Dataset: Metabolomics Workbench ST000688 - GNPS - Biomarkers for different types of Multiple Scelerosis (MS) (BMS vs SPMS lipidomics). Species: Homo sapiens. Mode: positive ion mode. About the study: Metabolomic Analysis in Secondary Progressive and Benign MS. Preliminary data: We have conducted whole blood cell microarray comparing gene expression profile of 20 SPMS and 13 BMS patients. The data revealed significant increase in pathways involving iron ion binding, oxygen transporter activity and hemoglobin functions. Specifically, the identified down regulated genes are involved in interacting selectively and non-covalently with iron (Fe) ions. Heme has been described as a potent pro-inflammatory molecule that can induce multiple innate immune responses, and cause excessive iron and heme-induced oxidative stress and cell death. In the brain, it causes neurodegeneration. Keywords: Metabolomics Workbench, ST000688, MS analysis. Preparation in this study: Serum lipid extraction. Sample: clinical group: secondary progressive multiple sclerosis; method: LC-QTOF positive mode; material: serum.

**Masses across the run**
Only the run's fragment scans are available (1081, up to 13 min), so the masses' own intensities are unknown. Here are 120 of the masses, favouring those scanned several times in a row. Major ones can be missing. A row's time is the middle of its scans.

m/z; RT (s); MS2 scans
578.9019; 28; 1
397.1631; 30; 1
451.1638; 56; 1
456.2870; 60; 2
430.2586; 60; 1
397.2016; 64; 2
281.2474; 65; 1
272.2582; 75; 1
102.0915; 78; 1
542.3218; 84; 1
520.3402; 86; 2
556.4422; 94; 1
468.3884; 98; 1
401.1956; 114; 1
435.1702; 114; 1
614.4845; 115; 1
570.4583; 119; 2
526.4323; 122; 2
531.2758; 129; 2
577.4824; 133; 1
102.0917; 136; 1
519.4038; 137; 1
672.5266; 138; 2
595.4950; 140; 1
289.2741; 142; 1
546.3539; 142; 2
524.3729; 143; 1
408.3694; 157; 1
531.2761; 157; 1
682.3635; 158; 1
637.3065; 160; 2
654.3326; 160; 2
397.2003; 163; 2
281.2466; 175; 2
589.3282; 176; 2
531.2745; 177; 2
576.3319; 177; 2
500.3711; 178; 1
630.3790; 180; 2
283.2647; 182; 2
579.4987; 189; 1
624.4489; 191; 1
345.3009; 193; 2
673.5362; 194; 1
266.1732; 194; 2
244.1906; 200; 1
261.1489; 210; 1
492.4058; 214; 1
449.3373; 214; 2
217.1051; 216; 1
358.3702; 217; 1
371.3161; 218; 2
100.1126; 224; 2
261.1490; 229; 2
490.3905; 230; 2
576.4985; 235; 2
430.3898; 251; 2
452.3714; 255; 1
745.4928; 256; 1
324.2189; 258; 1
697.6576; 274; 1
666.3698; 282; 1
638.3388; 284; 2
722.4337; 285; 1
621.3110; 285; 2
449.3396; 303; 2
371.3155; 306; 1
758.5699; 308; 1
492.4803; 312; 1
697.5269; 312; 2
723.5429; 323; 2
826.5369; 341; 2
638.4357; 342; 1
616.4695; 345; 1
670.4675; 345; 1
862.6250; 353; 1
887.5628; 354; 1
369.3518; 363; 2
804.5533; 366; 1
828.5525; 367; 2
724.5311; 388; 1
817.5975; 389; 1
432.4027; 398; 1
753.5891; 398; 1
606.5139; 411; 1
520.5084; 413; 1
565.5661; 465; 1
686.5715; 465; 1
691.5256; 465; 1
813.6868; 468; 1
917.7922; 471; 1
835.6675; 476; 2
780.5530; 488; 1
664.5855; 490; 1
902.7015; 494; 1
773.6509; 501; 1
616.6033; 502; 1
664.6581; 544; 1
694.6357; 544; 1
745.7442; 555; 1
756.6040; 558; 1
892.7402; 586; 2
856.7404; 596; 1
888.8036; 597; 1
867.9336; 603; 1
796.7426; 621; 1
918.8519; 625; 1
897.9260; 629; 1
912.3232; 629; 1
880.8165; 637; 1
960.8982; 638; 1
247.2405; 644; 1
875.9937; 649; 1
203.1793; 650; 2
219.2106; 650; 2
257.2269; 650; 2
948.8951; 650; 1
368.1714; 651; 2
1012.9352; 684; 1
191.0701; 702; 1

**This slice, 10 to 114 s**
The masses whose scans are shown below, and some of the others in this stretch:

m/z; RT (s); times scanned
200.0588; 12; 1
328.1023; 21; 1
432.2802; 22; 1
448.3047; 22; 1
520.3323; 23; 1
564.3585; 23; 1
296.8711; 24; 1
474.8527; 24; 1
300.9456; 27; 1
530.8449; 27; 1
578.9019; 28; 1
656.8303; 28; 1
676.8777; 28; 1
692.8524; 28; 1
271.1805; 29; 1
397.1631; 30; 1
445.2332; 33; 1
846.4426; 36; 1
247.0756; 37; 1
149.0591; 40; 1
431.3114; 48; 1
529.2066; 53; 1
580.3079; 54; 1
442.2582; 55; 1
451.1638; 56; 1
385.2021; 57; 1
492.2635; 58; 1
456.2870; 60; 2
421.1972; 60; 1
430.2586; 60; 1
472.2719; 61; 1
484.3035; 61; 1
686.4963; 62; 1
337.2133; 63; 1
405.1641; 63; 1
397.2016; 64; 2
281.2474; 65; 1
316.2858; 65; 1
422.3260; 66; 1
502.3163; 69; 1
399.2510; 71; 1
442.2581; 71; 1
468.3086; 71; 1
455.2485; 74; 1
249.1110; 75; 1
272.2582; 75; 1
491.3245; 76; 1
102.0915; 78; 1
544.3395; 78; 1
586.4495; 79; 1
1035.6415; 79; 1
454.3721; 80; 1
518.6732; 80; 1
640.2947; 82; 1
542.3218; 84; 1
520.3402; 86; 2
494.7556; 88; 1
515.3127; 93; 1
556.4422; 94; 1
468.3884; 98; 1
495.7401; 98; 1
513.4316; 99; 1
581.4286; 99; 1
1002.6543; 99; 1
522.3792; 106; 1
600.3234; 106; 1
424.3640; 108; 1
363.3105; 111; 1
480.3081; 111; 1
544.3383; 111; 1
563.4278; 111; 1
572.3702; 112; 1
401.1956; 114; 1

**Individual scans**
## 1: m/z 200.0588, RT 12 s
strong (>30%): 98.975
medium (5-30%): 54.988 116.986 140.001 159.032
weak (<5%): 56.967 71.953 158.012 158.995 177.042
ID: Probably not a sample metabolite as such: calcium adduct ion, CaC7H14NO3+.

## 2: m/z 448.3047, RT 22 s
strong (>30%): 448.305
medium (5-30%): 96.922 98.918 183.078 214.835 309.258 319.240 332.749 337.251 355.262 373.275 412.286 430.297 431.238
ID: Best ion formula, uncertain: C26H42NO5+. Class: Steroids and steroid derivatives.
Peak assignments: 309.258: C23H33+ | 319.240: C24H31+ | 337.251: C24H33O+ | 355.262: C24H35O2+ (C2H7NO3 lost) | 373.275: C24H37O3+ (C2H5NO2 lost) | 412.286: C26H38NO3+ (2 H2O lost) | 430.297: C26H40NO4+ (H2O lost) | 448.305: C26H42NO5+ precursor

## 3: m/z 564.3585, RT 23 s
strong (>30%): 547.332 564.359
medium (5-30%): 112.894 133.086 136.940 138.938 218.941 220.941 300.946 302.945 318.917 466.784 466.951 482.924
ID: Losses from the precursor: NH3 to 547.332.

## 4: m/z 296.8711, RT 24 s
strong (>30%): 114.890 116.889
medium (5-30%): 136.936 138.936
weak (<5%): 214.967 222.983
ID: Likely inorganic or metal-containing ion.

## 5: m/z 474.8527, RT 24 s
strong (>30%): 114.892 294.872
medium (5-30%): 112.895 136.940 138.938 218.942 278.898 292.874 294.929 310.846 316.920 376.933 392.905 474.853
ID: Likely inorganic or metal-containing ion.

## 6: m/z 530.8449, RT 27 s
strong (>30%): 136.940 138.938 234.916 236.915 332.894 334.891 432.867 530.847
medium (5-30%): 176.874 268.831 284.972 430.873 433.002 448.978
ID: Likely inorganic or metal-containing ion.

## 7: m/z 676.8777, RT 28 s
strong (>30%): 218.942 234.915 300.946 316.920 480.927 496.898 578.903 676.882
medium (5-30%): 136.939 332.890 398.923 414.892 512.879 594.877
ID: Likely inorganic or metal-containing ion.

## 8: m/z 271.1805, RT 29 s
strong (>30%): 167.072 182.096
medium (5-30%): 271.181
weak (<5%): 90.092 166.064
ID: [M+H]+ of C17H22N2O, probably Doxylamine, CN(C)CCOC(C)(c1ccccc1)c1ccccn1. Class: Benzene and substituted derivatives.
Candidates for C17H22N2O [M+H]+, with the chance of each: Doxylamine, CN(C)CCOC(C)(c1ccccc1)c1ccccn1 (0.86) | other (0.14)
Peak assignments: 182.096: C13H12N+ (piece *C(C)(c1ccccc1)c1ccccn1) | 271.181: C17H23N2O+ precursor

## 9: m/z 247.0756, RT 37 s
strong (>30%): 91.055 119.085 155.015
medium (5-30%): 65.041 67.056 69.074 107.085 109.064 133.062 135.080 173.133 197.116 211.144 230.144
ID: Formula candidates: C9H15N2O4S+, score 0.36. Fragments with one fitting formula: 91.055 C7H7+, 67.056 C5H7+. Commonly read as 91.055 (benzyl or tropylium), though other structures fit.

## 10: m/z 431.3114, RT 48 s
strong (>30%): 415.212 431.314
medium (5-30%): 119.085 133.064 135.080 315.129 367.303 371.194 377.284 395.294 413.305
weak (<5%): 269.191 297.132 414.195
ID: The ion is C27H43O4+. Class: Steroids and steroid derivatives.
Peak assignments: 119.085: C9H11+ | 133.064: C9H9O+ | 135.080: C9H11O+ | 269.191: C19H25O+ | 367.303: C26H39O+ (CH2O2 + H2O lost) | 377.284: C27H37O+ (3 H2O lost) | 395.294: C27H39O2+ (2 H2O lost) | 413.305: C27H41O3+ (H2O lost) | 431.314: C27H43O4+ precursor

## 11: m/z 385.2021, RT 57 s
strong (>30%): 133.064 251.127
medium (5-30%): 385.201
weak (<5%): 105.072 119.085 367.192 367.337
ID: The ion is C23H29O5+.
Peak assignments: 133.064: C9H9O+ | 251.127: C14H19O4+ | 385.201: C23H29O5+ precursor

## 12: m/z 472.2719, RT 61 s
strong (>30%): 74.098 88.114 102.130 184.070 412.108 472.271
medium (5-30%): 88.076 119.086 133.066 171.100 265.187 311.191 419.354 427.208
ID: Fragments with one fitting formula: 119.086 C9H11+, 88.076 C4H10NO+, 74.098 C4H12N+.

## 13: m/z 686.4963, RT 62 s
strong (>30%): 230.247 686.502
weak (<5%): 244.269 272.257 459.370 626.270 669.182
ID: Formula candidates: C41H68NO7+, score 0.11.

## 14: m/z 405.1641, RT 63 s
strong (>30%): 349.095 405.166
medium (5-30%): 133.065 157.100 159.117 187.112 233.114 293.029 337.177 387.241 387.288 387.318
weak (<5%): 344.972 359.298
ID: Fragments with one fitting formula: 159.117 C12H15+.

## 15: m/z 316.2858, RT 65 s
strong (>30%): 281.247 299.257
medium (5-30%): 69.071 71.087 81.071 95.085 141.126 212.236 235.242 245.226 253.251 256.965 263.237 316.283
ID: The ion is C18H38NO3+. Class: Fatty Acyls.
Peak assignments: 69.071: C5H9+ | 71.087: C5H11+ | 81.071: C6H9+ | 95.085: C7H11+ | 212.236: C14H30N+ | 235.242: C17H31+ | 245.226: C18H29+ | 253.251: C17H33O+ (CH5NO2 lost) | 263.237: C18H31O+ (2 H2O + NH3 lost) | 281.247: C18H33O2+ (H2O + NH3 lost) | 299.257: C18H35O3+ (NH3 lost) | 316.283: C18H38NO3+ precursor

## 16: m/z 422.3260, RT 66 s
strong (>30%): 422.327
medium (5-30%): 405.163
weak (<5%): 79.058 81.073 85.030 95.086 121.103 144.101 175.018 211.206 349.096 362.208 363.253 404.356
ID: Level 3: CAR 18:3 | C25H43NO4 | [M+H]+.
Peak assignments: 85.030: C4H5O2+ | 95.086: C7H11+ | 144.101: C7H14NO2+ | 211.206: C14H27O+ | 363.253: C22H35O4+ (C3H9N lost) | 422.327: C25H44NO4+ precursor

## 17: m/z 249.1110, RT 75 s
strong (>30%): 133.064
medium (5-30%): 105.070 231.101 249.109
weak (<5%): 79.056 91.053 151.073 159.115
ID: The ion is C14H17O4+.
Peak assignments: 105.070: C8H9+ | 133.064: C9H9O+ | 231.101: C14H15O3+ (H2O lost)

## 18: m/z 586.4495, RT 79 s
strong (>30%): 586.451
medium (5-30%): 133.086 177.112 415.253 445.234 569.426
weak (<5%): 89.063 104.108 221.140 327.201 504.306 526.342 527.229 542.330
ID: Likely formula C29H60O10 ([M+NH4]+, ion C29H64NO10+). Class: Organooxygen compounds.
Candidates for C29H60O10 [M+NH4]+, with the chance of each: CCCCCCCCCCCOCCOCCOCCOCCOCCOCCOCCOCCOCCO (0.24) | CCCCCCCCCC(C)OCCOCCOCCOCCOCCOCCOCCOCCOCCO (in silico) (0.05) | other (0.71)
Peak assignments: 133.086: C6H13O3+ | 177.112: C8H17O4+ | 221.140: C10H21O5+ | 327.201: C14H31O8+ | 415.253: C18H39O10+ | 569.426: C29H61O10+ (NH3 lost) | 586.451: C29H64NO10+ precursor

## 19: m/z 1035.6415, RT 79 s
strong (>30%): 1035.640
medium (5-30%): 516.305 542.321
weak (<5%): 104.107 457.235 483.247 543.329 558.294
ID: The ion is C52H97N2O14P2+. Class: Glycerophospholipids. This ion alone may not settle the call.
Peak assignments: 104.107: C5H14NO+ | 1035.640: C52H97N2O14P2+ precursor

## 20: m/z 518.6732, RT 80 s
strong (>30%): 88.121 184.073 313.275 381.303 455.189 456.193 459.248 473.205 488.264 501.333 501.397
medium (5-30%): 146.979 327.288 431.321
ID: No annotation.

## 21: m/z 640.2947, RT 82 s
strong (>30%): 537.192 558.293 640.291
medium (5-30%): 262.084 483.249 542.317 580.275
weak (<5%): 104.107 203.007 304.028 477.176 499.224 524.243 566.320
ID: Losses from the precursor: C2H4O2 to 580.275, H3PO4 to 542.317. Fragments with one fitting formula: 104.107 C5H14NO+.

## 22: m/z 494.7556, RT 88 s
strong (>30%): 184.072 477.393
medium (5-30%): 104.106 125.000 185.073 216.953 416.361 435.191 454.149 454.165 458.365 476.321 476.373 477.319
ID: Fragments with one fitting formula: 104.106 C5H14NO+.

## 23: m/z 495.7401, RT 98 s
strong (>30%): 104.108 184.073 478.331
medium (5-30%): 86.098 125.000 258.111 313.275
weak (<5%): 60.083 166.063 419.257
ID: Fragments with one fitting formula: 104.108 C5H14NO+, 86.098 C5H12N+. Commonly read as 104.108 (choline), though other structures fit.

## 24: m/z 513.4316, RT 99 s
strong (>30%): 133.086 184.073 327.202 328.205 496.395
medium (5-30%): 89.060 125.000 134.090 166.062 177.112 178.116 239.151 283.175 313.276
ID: Fragments with one fitting formula: 89.060 C4H9O2+. Commonly read as 89.060 (polyethylene glycol unit), though other structures fit.

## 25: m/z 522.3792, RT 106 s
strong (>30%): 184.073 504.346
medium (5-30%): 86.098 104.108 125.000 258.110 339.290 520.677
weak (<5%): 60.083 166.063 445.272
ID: Fragments with one fitting formula: 104.108 C5H14NO+, 86.098 C5H12N+. Commonly read as 104.108 (choline), though other structures fit.

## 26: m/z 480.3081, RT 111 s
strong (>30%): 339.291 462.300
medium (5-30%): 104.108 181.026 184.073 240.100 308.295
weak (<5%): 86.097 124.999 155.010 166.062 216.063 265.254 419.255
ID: The ion is C23H47NO7P+. Class: Glycerophospholipids.
Peak assignments: 104.108: C5H14NO+ | 181.026: C5H10O5P+ | 184.073: C5H15NO4P+ | 308.295: C20H38NO+ | 339.291: C21H39O3+ | 419.255: C21H40O6P+ (C2H7NO lost) | 462.300: C23H45NO6P+ (H2O lost)

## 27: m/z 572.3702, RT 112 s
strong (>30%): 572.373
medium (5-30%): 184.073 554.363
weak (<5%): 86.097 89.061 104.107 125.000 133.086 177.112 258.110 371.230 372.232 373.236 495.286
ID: Fragments are those of a lysophosphatidylcholine. Mass fits LPC 22:4, C30H54NO7P, as [M+H]+.
Peak assignments: 104.107: C5H14NO+ | 125.000: C2H6O4P+ | 184.073: C5H15NO4P+ | 372.232: C19H35NO4P+ | 373.236: C16H38O7P+ | 554.363: C30H53NO6P+ (H2O lost) | 572.373: C30H55NO7P+ precursor

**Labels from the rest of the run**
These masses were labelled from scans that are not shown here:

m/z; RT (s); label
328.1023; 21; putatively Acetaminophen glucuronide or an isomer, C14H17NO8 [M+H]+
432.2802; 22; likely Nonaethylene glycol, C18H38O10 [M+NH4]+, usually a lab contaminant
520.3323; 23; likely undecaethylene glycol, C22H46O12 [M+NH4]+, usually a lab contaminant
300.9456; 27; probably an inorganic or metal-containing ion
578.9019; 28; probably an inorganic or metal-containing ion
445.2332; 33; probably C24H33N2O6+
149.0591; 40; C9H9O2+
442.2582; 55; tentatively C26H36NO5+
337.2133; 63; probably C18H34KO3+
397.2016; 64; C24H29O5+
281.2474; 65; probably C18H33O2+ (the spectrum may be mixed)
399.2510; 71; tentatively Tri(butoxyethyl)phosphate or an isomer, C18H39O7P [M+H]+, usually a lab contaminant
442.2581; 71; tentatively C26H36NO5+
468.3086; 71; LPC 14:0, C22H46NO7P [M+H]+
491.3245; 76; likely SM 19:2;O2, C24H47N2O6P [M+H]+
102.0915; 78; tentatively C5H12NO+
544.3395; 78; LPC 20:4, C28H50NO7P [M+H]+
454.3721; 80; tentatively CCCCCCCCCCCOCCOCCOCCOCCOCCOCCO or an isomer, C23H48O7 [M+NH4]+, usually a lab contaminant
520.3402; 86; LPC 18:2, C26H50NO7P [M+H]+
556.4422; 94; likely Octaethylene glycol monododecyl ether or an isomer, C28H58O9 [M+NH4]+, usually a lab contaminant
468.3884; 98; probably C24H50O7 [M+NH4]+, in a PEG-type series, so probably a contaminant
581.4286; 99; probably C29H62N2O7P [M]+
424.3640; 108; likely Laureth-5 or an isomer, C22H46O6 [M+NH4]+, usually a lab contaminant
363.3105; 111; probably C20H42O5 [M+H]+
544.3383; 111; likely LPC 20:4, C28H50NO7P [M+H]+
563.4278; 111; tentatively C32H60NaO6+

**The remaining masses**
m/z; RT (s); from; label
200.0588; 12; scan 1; probably a calcium adduct ion
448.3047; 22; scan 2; tentatively C26H42NO5+
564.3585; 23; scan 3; unknown
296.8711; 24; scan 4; probably an inorganic or metal-containing ion
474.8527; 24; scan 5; probably an inorganic or metal-containing ion
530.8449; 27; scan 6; probably an inorganic or metal-containing ion
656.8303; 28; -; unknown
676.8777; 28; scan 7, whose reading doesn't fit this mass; unknown
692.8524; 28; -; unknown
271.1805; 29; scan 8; likely Doxylamine, C17H22N2O [M+H]+
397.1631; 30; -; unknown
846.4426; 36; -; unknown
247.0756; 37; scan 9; unknown
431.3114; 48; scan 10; C27H43O4+
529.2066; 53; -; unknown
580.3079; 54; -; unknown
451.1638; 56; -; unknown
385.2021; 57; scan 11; C23H29O5+
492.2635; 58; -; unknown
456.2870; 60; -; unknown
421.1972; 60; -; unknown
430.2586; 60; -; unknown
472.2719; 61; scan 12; unknown
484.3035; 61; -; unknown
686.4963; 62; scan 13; unknown
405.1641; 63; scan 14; unknown
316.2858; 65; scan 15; C18H38NO3+
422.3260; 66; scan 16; CAR 18:3, C25H43NO4 [M+H]+
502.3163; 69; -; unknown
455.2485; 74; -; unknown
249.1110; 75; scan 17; C14H17O4+
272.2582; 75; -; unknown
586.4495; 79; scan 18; probably C29H60O10 [M+NH4]+
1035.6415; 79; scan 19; probably C52H97N2O14P2+
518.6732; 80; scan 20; unknown
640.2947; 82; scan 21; unknown
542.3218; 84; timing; probably [M+Na]+ of the molecule that gives 520.3402 (LPC 18:2)
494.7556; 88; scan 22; unknown
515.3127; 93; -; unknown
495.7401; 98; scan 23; unknown
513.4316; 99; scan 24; unknown
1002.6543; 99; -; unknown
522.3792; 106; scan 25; unknown
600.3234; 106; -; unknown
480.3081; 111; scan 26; C23H47NO7P+
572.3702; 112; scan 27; LPC 22:4, C30H54NO7P [M+H]+
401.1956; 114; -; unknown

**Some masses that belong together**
- At 86 s, 2 masses probably come from one molecule, LPC 18:2 (C26H50NO7P): 520.3402 [M+H]+ and 542.3218 [M+Na]+.